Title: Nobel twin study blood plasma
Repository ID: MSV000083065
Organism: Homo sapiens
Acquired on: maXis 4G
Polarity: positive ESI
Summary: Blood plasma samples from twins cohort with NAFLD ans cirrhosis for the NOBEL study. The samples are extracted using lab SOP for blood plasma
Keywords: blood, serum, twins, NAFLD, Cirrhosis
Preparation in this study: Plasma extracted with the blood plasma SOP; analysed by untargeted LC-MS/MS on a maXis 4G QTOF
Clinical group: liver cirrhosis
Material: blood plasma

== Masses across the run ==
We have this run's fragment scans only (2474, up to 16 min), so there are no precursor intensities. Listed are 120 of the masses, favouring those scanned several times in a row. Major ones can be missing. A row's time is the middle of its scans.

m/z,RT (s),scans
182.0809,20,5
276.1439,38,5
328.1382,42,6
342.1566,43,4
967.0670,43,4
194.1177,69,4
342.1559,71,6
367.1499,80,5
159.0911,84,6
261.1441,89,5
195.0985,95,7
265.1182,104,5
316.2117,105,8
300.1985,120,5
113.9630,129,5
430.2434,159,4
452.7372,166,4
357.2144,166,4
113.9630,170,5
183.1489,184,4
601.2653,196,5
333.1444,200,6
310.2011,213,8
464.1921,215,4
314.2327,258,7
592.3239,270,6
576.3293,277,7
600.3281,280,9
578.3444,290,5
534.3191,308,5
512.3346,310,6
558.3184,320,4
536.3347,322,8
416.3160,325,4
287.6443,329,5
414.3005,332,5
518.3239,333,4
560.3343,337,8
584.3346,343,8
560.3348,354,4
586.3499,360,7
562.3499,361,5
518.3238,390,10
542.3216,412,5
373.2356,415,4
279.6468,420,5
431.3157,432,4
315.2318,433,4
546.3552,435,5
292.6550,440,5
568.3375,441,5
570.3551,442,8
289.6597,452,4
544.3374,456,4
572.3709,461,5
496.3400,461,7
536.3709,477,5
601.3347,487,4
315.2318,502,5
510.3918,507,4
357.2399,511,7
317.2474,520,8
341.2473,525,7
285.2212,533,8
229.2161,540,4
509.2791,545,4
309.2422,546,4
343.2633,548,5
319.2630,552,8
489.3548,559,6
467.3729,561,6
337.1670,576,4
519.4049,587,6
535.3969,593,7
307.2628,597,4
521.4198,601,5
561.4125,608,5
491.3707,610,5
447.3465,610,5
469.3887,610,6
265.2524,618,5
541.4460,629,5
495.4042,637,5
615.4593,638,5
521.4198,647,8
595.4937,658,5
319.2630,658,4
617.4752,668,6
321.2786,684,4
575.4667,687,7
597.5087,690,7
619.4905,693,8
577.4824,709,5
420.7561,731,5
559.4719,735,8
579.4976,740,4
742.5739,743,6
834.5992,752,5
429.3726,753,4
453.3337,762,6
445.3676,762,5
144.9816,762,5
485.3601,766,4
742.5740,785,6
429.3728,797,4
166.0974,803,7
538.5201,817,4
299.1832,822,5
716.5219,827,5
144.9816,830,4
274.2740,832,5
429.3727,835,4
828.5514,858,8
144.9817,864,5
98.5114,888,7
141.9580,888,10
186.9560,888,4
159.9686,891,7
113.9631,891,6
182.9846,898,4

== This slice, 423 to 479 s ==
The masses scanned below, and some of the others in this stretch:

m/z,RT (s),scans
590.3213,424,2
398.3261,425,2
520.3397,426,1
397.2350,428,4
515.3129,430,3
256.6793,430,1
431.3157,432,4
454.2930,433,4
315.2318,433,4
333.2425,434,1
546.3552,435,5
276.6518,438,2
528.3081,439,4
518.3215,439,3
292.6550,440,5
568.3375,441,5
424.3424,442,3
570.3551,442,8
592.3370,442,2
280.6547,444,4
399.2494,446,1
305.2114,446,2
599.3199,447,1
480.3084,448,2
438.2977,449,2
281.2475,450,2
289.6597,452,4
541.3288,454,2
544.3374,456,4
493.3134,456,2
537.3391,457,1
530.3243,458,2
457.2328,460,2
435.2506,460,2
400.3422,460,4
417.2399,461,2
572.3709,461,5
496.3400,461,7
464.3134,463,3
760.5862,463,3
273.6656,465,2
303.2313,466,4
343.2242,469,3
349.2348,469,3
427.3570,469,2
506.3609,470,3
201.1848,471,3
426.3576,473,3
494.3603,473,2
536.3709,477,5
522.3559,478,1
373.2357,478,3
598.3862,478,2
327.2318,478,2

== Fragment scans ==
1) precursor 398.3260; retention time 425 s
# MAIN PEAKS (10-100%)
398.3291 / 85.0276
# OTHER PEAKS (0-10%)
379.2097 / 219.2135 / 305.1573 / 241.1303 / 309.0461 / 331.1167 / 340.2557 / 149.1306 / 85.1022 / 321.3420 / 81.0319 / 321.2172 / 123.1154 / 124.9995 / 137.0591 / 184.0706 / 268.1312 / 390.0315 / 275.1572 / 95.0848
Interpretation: By mass alone: 95.0848 C7H11+, 85.0276 C4H5O2+.

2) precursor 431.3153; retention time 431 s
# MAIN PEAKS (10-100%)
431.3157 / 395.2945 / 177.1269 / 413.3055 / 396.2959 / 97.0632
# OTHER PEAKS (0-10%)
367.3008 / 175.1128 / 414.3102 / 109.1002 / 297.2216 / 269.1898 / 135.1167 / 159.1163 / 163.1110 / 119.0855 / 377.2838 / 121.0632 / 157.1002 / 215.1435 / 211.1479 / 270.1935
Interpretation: Level 3: C27H42O4 | [M+H]+ | CC(CCCC(C)C1CCC2C3C(O)CC4=CC(=O)CCC4(C)C3CCC12C)C(=O)O or isomer. (Lipids and lipid-like molecules > Steroids and steroid derivatives).
Fragment ions:
109.1002 = C8H13+
119.0855 = C9H11+
135.1167 = C10H15+
157.1002 = C12H13+
159.1163 = C12H15+
163.1110 = C11H15O+
177.1269 = C12H17O+
211.1479 = C16H19+
269.1898 = C19H25O+ (C8H18O3 lost)
297.2216 = C21H29O+ (C6H14O3 lost)
377.2838 = C27H37O+ (3 H2O lost)
395.2945 = C27H39O2+ (2 H2O lost)
413.3055 = C27H41O3+ (H2O lost)
431.3157 = C27H43O4+ precursor

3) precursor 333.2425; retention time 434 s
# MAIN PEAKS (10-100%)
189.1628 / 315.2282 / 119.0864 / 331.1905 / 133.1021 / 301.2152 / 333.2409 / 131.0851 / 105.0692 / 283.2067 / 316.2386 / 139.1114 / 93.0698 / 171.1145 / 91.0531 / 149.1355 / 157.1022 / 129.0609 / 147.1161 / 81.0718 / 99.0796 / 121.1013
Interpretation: Composition C21H33O3+; not identified further.

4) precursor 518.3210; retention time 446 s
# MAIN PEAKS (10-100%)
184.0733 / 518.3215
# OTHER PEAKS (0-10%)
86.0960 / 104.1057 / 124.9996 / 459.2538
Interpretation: Composition C24H50NNaO7P+; not identified further. Class: Glycerophospholipids.
Fragment ions:
86.0960 = C5H12N+
518.3215 = C24H50NNaO7P+ precursor

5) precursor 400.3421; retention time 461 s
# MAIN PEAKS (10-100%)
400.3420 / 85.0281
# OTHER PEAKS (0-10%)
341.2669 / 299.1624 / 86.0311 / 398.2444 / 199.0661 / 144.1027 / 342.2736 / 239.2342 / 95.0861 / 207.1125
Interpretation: CAR 16:0, C23H45NO4, [M+H]+; acylcarnitine by its class-specific fragments.
Fragment ions:
85.0281 = C4H5O2+
341.2669 = C20H37O4+ (C3H9N lost)
400.3420 = C23H46NO4+ precursor

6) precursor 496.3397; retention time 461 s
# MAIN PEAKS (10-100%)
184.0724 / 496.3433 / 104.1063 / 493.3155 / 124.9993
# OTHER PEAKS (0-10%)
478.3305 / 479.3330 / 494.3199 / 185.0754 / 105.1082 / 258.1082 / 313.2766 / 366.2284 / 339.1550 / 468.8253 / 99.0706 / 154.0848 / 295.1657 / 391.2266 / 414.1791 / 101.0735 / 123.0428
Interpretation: Level 3: LPC 16:0 | C24H50NO7P | [M+H]+.
Fragment ions:
104.1063 = C5H14NO+
124.9993 = C2H6O4P+
184.0724 = C5H15NO4P+
496.3433 = C24H51NO7P+ precursor

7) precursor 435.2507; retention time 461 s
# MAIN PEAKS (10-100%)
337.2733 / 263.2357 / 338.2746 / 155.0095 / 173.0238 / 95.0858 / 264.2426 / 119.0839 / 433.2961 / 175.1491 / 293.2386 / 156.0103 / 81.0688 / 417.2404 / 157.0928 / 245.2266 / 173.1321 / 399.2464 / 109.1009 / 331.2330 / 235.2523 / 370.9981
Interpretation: Likely the lipid LPA 18:2 (C21H39O7P, [M+H]+).
Fragment ions:
81.0688 = C6H9+
95.0858 = C7H11+
109.1009 = C8H13+
155.0095 = C3H8O5P+
173.1321 = C13H17+
245.2266 = C18H29+
263.2357 = C18H31O+ (C3H9O6P lost)
337.2733 = C21H37O3+ (H3PO4 lost)
417.2404 = C21H38O6P+ (H2O lost)

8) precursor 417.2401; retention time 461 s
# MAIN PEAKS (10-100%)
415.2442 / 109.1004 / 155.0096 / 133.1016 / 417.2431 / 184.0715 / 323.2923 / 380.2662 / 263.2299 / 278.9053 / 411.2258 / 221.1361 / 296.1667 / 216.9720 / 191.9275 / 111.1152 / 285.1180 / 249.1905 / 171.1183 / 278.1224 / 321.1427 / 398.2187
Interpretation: Appears at about the same time as scan 7, and together they fit one molecule, C21H39O7P, as [M+H]+ there and [M+H-H2O]+ here. Without that clue: By mass alone: 109.1004 C8H13+.

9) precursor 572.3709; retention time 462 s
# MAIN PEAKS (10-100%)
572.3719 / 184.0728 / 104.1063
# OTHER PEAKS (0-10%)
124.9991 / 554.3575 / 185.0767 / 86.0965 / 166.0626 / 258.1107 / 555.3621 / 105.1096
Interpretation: lysophosphatidylcholine; LPC 22:4; C30H54NO7P; [M+H]+. Double-bond position and branching are not determined.
Fragment ions:
104.1063 = C5H14NO+
124.9991 = C2H6O4P+
184.0728 = C5H15NO4P+
554.3575 = C30H53NO6P+ (H2O lost)
572.3719 = C30H55NO7P+ precursor

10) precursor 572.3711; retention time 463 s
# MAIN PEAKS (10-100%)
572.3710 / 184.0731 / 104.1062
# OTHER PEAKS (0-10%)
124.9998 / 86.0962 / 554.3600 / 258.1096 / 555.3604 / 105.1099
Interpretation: Lipid: LPC 22:4 (C30H54NO7P, [M+H]+). The chain is known only by its carbons and double bonds.
Fragment ions:
86.0962 = C5H12N+
104.1062 = C5H14NO+
124.9998 = C2H6O4P+
184.0731 = C5H15NO4P+
554.3600 = C30H53NO6P+ (H2O lost)
572.3710 = C30H55NO7P+ precursor

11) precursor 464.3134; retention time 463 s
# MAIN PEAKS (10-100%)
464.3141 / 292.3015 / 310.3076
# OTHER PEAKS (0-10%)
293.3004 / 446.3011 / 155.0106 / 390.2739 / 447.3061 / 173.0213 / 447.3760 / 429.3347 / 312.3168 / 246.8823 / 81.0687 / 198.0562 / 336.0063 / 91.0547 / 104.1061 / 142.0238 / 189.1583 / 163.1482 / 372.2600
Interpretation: Composition C23H47NO6P+; not identified further. This scan alone may not settle the call.

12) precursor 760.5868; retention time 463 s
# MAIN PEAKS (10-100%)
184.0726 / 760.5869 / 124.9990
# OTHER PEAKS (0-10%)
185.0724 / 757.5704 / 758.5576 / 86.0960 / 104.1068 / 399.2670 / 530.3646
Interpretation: [M+H]+ of PC 34:1, C42H82NO8P (rule-based lipid annotation). Only the total of carbons and double bonds is known.
Fragment ions:
124.9990 = C2H6O4P+
184.0726 = C5H15NO4P+
760.5869 = C42H83NO8P+ precursor

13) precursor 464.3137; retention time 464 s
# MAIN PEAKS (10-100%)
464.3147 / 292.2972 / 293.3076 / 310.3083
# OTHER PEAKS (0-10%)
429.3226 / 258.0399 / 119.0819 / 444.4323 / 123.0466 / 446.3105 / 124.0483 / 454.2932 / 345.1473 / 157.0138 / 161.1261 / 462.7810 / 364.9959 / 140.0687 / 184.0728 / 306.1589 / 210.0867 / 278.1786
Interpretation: Composition C23H47NO6P+; not identified further. This scan alone may not settle the call.

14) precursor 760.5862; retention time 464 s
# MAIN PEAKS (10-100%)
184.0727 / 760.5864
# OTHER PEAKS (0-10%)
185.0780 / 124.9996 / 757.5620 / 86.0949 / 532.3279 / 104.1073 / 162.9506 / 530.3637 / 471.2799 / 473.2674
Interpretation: phosphatidylcholine; PC 34:1; C42H82NO8P; [M+H]+.
Fragment ions:
124.9996 = C2H6O4P+
184.0727 = C5H15NO4P+
760.5864 = C42H83NO8P+ precursor

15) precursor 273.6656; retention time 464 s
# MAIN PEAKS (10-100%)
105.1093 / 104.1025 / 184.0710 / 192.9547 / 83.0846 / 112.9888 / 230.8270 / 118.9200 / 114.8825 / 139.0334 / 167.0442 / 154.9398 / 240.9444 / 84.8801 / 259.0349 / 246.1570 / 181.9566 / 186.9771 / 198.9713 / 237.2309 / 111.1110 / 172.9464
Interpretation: Likely inorganic or metal-containing ion. This scan alone may not settle the call.

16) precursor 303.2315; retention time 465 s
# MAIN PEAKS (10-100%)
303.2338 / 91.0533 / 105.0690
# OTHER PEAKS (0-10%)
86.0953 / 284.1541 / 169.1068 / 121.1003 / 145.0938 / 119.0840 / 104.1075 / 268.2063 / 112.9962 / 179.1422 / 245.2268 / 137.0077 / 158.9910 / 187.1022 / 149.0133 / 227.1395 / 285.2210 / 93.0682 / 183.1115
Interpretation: Precursor loses H2O to 285.2210. By mass alone: 121.1003 C9H13+, 105.0690 C8H9+, 91.0533 C7H7+. Often a marker: 91.0533 (benzyl or tropylium); isomers are possible.

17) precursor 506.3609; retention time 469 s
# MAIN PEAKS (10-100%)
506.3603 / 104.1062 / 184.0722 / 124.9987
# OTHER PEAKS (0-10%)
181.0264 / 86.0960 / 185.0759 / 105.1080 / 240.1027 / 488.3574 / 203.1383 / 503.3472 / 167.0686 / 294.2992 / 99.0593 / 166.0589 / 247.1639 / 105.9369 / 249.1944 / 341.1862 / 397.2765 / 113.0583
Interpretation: Lipid LPC O-18:2 (C26H52NO6P, [M+H]+); chains and positions are not fixed.
Fragment ions:
86.0960 = C5H12N+
104.1062 = C5H14NO+
124.9987 = C2H6O4P+
181.0264 = C5H10O5P+
184.0722 = C5H15NO4P+
506.3603 = C26H53NO6P+ precursor

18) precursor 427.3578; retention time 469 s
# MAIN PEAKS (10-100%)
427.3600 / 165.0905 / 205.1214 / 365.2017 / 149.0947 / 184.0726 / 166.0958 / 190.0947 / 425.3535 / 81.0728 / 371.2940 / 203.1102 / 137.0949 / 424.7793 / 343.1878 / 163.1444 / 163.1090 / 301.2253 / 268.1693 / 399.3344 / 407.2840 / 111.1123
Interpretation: Precursor loses C4H8 to 371.2940.

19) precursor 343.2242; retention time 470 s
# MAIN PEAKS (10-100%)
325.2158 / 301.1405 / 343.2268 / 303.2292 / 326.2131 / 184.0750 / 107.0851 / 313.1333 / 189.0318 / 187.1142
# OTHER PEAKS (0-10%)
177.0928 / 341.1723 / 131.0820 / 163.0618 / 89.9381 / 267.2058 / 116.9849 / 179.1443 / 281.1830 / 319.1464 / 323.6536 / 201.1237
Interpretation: Ion formula probably C20H32NaO3+.

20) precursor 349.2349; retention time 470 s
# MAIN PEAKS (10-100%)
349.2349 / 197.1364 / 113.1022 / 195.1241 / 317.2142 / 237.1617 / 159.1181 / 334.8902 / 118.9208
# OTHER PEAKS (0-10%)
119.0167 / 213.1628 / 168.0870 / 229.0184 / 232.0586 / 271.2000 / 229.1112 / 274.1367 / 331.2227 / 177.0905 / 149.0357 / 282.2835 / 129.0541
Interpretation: Precursor loses H2O to 331.2227. By mass alone: 129.0541 C6H9O3+.

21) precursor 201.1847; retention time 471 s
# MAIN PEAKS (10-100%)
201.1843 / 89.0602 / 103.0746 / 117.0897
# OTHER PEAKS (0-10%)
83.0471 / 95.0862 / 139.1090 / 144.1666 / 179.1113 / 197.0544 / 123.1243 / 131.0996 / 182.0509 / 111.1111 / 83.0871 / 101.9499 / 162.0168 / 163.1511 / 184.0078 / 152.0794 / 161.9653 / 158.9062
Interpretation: Composition C12H25O2+; not identified further.

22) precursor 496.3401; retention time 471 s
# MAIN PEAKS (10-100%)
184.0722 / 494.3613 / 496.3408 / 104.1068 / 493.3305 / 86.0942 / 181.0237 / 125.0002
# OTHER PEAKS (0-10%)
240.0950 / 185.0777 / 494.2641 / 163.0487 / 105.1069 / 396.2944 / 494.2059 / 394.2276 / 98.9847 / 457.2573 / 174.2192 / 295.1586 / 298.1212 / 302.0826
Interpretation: [M+H]+ of LPC 16:0, C24H50NO7P (rule-based lipid annotation).
Fragment ions:
98.9847 = H4O4P+
104.1068 = C5H14NO+
125.0002 = C2H6O4P+
184.0722 = C5H15NO4P+
496.3408 = C24H51NO7P+ precursor

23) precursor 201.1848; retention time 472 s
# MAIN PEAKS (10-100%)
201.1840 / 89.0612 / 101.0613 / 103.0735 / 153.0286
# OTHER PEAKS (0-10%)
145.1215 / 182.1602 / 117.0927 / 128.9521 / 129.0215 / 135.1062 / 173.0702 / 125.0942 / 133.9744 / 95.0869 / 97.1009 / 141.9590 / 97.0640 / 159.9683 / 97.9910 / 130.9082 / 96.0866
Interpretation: Ion formula probably C12H25O2+.

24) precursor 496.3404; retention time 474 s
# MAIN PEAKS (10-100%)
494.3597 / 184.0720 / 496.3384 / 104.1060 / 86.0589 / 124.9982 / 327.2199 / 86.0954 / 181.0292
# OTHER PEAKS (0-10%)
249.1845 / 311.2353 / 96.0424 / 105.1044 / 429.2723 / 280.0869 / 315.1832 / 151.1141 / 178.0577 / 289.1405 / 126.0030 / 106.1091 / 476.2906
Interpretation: Lipid: LPC 16:0 (C24H50NO7P, [M+H]+).
Fragment ions:
86.0589 = C4H8NO+
86.0954 = C5H12N+
104.1060 = C5H14NO+
184.0720 = C5H15NO4P+
249.1845 = C16H25O2+
289.1405 = C10H26O7P+
496.3384 = C24H51NO7P+ precursor

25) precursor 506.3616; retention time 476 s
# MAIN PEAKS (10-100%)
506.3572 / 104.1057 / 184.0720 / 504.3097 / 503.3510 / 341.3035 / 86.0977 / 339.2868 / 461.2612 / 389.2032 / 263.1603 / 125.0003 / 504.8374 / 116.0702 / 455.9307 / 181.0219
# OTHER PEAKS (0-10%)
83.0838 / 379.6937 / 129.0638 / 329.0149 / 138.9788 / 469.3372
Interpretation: Ion formula probably C26H53NO6P+.

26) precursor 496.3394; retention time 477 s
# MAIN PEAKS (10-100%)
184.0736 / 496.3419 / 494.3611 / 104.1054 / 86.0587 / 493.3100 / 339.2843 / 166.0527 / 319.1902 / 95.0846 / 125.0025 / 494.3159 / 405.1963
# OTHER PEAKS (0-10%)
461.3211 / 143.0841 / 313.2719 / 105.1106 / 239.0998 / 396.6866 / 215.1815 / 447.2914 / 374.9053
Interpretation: lysophosphatidylcholine; LPC 16:0; C24H50NO7P; [M+H]+.
Fragment ions:
95.0846 = C7H11+
184.0736 = C5H15NO4P+
313.2719 = C19H37O3+ (C5H14NO4P lost)
496.3419 = C24H51NO7P+ precursor

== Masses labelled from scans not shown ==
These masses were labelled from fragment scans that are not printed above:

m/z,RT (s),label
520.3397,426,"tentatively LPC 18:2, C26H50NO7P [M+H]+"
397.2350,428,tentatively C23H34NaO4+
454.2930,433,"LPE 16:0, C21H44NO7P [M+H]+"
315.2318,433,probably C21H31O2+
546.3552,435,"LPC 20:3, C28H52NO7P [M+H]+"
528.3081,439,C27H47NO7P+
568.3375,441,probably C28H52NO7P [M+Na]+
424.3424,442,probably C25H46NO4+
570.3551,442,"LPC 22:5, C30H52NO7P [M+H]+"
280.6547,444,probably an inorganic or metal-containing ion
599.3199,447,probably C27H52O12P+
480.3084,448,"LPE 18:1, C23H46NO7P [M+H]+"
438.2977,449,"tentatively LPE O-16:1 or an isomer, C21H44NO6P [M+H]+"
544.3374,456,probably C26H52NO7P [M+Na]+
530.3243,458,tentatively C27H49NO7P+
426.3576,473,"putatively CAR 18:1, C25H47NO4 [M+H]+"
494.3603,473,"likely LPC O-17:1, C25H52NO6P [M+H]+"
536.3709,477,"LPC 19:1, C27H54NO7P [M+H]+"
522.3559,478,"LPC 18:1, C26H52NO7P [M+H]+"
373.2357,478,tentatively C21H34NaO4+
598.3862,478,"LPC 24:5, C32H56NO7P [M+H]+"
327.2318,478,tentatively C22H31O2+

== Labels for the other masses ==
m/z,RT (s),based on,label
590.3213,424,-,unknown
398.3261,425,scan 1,unknown
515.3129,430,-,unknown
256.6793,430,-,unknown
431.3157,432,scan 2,"tentatively CC(CCCC(C)C1CCC2C3C(O)CC4=CC(=O)CCC4(C)C3CCC12C)C(=O)O or an isomer, C27H42O4 [M+H]+"
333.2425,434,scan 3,probably C21H33O3+
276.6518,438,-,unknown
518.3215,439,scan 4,C24H50NNaO7P+
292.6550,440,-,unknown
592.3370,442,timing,probably [M+Na]+ of the molecule that gives 570.3551 (LPC 22:5)
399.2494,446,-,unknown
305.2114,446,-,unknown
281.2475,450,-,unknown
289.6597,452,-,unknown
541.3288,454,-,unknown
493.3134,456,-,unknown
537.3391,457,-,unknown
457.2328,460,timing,probably [M+Na]+ of the molecule that gives 435.2506 (likely LPA 18:2)
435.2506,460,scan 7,"likely LPA 18:2, C21H39O7P [M+H]+"
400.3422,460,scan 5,"CAR 16:0, C23H45NO4 [M+H]+"
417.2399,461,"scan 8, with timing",probably [M+H-H2O]+ of the molecule that gives 435.2506 (likely LPA 18:2)
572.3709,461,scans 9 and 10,"LPC 22:4, C30H54NO7P [M+H]+"
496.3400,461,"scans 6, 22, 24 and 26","LPC 16:0, C24H50NO7P [M+H]+"
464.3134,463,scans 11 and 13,probably C23H47NO6P+
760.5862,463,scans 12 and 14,"PC 34:1, C42H82NO8P [M+H]+"
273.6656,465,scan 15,probably an inorganic or metal-containing ion
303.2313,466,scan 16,unknown
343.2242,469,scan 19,tentatively C20H32NaO3+
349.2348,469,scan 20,unknown
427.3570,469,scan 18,unknown
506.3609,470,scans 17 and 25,"LPC O-18:2, C26H52NO6P [M+H]+"
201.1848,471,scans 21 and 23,probably C12H25O2+

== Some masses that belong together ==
- At 442 s, 2 masses probably come from one molecule, LPC 22:5 (C30H52NO7P): 570.3551 [M+H]+ and 592.3370 [M+Na]+.
- At 460 s, 3 masses probably come from one molecule, likely LPA 18:2 (C21H39O7P): 435.2506 [M+H]+, 457.2328 [M+Na]+ and 417.2399 [M+H-H2O]+.